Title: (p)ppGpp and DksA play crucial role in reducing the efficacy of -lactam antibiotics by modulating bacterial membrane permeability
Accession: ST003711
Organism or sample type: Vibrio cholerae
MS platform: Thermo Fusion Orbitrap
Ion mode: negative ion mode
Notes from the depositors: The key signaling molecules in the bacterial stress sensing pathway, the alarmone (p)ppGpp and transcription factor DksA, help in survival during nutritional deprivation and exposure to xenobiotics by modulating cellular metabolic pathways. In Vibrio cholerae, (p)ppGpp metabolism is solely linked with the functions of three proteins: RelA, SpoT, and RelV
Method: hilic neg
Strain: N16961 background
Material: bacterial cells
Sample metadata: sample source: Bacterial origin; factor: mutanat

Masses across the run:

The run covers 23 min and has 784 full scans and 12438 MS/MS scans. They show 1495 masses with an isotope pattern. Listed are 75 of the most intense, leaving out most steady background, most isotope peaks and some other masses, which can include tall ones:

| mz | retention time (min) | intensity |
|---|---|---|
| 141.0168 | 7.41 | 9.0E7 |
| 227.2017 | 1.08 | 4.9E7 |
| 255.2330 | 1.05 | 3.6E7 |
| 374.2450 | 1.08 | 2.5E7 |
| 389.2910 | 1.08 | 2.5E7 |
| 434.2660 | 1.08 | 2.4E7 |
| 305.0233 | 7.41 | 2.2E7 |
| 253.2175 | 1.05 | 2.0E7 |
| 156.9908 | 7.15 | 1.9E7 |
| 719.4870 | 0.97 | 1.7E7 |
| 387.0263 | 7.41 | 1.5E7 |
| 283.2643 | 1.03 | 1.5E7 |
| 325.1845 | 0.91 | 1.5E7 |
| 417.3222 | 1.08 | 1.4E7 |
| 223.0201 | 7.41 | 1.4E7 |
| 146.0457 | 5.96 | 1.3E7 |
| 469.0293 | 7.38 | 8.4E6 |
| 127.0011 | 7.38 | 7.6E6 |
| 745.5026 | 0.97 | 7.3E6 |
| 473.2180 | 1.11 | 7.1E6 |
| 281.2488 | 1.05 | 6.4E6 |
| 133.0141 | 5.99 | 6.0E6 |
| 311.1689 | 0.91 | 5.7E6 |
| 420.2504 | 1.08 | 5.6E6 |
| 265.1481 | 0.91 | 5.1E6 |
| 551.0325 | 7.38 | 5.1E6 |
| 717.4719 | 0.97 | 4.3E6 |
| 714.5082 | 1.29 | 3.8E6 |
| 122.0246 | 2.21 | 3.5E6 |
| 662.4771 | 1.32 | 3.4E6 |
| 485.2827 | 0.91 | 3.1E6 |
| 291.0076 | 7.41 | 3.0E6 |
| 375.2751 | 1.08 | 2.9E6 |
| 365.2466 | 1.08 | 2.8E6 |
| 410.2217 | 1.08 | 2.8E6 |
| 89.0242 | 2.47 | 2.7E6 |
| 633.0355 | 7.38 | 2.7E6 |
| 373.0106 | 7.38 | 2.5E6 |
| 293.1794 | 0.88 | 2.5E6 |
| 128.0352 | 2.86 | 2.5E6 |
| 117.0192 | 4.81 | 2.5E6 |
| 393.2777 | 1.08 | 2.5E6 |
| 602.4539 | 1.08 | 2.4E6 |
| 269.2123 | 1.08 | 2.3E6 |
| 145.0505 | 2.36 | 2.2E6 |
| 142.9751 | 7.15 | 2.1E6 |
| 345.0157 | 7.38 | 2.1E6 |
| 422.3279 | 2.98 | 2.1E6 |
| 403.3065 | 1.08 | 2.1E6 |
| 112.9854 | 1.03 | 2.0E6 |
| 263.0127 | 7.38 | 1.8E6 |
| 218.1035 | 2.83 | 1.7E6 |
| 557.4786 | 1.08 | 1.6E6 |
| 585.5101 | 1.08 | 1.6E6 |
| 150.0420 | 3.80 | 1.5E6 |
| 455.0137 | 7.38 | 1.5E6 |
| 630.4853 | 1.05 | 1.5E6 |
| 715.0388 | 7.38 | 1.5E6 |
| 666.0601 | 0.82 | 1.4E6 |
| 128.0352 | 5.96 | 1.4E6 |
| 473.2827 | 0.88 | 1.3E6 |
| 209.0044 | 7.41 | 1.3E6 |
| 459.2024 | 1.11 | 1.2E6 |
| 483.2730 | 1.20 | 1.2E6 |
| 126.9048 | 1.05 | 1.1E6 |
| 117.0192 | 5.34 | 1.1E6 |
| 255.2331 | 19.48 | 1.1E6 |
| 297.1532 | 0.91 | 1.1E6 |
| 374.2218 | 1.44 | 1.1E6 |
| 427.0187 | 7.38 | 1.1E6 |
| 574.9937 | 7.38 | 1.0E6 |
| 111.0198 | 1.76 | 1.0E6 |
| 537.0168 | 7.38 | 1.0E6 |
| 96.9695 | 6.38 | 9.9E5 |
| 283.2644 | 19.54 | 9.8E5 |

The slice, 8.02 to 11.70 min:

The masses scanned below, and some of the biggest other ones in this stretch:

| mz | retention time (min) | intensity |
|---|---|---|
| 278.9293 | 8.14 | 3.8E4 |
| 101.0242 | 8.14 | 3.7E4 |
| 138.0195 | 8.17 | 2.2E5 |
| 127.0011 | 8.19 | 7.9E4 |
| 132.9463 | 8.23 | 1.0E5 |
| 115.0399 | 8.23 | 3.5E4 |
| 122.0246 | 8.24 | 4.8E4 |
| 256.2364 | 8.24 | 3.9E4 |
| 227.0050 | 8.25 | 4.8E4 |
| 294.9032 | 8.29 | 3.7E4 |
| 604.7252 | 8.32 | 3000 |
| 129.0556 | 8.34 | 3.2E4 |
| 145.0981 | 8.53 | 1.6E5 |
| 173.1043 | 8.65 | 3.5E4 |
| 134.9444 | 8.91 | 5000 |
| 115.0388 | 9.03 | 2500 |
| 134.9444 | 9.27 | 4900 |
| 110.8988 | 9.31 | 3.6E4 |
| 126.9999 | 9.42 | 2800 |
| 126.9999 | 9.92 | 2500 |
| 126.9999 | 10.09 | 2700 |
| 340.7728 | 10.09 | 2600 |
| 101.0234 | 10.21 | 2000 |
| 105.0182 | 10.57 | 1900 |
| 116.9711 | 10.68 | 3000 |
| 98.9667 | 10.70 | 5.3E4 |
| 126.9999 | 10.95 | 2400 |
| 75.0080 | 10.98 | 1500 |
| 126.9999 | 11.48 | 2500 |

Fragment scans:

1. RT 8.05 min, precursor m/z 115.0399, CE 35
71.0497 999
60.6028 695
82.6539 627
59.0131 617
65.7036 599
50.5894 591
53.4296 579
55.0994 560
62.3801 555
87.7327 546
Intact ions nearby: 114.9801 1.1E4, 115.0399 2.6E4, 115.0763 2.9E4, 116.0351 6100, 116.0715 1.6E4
Ion formula C5H7O3-; adduct and structure open. Some main peaks are unassigned, so the spectrum may be mixed. The spectrum may be mixed.

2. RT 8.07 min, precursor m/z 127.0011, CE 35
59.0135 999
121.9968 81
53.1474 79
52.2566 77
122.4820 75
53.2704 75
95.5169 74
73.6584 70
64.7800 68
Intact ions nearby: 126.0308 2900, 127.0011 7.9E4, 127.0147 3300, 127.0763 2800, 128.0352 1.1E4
Ion formula probably C3H4NaO4-. This ion alone may not settle the call. Confidence 0.76.
Annotated peaks: 59.0135 C2H3O2- (CHNaO2 lost)

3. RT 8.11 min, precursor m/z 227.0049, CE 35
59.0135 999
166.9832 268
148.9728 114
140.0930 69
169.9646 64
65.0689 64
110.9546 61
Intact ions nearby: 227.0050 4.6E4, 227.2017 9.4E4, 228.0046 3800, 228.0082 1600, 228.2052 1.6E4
Tentative formulas, best first: C8H8N2O2PS-, score 0.18. The spectrum may be mixed.

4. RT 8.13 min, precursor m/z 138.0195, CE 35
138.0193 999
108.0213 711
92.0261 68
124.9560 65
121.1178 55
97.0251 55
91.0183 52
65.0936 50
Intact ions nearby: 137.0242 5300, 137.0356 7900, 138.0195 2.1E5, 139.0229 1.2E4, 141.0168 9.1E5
C6H4NO3-; most likely C6H5NO3 as [M-H]-. No structure assigned.

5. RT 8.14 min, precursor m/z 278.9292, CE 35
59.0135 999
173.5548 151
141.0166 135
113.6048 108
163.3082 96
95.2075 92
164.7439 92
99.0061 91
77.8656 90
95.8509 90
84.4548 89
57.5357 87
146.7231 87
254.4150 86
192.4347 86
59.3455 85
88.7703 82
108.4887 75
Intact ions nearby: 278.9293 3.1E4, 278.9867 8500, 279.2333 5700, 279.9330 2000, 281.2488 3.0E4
Reads as salt cluster ion (C4H6O8ClNaK-). Confidence 0.97.

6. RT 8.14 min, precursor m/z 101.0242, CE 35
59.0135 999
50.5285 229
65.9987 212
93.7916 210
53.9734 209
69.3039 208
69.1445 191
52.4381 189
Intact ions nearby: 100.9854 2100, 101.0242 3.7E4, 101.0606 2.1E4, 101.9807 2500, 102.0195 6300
Ion formula probably C4H5O3-. Some main peaks are unassigned, so the spectrum may be mixed.

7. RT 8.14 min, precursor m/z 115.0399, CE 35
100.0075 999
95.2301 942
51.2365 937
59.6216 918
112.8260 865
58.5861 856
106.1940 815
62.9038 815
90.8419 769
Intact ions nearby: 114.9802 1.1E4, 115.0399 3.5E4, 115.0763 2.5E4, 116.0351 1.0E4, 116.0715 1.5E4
Ion formula probably C5H7O3-. This scan alone may not settle the call. Some main peaks are unassigned, so the spectrum may be mixed. The spectrum may be mixed.

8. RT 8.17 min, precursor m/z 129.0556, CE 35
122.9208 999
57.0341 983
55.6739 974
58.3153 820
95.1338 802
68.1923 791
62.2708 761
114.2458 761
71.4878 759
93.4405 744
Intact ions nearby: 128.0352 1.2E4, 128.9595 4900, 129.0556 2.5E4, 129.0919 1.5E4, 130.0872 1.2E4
Ion formula C6H9O3-; adduct and structure open. This scan alone may not settle the call. Some main peaks are unassigned, so the spectrum may be mixed.

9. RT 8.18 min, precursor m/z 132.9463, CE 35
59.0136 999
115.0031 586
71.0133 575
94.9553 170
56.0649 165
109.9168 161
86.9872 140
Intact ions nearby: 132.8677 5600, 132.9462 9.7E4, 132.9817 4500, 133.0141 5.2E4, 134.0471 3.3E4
No annotation.

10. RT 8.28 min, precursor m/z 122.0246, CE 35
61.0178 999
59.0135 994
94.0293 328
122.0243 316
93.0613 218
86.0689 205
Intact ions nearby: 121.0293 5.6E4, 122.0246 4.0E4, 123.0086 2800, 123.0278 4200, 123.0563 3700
C6H4NO2-; most likely C6H5NO2 as [M-H]-. No structure assigned.

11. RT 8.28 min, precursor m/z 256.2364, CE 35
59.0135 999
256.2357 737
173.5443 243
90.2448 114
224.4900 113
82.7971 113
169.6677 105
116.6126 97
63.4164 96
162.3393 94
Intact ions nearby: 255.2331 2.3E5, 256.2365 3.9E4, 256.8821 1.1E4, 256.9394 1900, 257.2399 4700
C16H31O2-; most likely C16H32O2 as [M-H]-. No structure assigned. Confidence 0.88. Likely class: Fatty Acyls. What was isolated is the M+1 isotope of that ion.

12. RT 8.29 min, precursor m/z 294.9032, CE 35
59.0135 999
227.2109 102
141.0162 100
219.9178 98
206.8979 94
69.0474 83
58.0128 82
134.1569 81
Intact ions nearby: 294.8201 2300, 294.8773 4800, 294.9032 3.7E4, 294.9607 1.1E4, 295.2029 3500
Reads as salt cluster ion (C4H6O8ClK2-). This scan alone may not settle the call. Confidence 0.94.

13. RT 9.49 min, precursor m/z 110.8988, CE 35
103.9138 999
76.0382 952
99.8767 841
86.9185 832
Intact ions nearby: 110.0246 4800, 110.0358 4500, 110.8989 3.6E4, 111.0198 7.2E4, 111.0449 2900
Reads as inorganic or metal-containing ion. Confidence 0.65. The spectrum may be mixed.

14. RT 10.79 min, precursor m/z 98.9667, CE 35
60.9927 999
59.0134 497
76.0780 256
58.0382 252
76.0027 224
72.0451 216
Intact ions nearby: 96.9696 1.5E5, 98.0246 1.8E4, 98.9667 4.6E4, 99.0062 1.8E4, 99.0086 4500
No annotation.

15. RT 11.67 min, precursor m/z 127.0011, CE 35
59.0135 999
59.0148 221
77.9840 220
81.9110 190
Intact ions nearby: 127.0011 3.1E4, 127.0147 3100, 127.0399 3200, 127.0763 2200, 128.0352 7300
Ion formula C3H4NaO4-; adduct and structure open. This ion alone may not settle the call. Confidence 0.96.
Annotated peaks: 59.0135 C2H3O2- (CHNaO2 lost)

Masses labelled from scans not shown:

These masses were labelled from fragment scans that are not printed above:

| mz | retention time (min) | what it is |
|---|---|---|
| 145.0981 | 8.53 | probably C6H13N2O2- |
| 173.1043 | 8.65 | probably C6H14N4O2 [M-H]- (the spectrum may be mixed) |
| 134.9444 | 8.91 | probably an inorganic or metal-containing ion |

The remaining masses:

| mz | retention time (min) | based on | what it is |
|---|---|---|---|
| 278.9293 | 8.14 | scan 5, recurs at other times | probably a salt cluster ion (perhaps background, or a peak's tail) |
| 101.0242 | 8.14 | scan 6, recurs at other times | tentatively C4H5O3- (the spectrum may be mixed) (perhaps background, or a peak's tail) |
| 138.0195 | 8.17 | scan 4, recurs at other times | probably C6H5NO3 [M-H]- (perhaps background, or a peak's tail) |
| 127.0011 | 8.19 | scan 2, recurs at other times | tentatively C3H4NaO4- (perhaps background, or a peak's tail) |
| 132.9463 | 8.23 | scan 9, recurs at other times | unlabelled (perhaps background, or a peak's tail) |
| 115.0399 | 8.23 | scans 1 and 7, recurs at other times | probably C5H7O3- (the spectrum may be mixed) (perhaps background, or a peak's tail) |
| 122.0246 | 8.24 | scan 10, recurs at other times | probably C6H5NO2 [M-H]- (perhaps background, or a peak's tail) |
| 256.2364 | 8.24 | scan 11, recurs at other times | perhaps an isotope peak of C16H31O2- (perhaps background, or a peak's tail) |
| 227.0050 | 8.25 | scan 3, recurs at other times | unlabelled (perhaps background, or a peak's tail) |
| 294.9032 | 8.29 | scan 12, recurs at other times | probably a salt cluster ion (perhaps background, or a peak's tail) |
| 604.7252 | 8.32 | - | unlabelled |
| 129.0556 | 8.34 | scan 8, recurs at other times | probably C6H9O3- (the spectrum may be mixed) (perhaps background, or a peak's tail) |
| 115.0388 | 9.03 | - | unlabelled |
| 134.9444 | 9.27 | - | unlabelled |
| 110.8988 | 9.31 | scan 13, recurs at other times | probably an inorganic or metal-containing ion (perhaps background, or a peak's tail) |
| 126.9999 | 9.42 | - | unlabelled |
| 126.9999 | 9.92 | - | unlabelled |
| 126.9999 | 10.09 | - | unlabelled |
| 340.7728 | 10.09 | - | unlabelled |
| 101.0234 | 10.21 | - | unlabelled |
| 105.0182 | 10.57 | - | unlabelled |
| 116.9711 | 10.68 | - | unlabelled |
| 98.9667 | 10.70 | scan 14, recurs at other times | unlabelled (perhaps background, or a peak's tail) |
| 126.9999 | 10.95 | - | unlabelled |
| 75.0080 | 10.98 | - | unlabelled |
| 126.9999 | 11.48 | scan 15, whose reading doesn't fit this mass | unlabelled |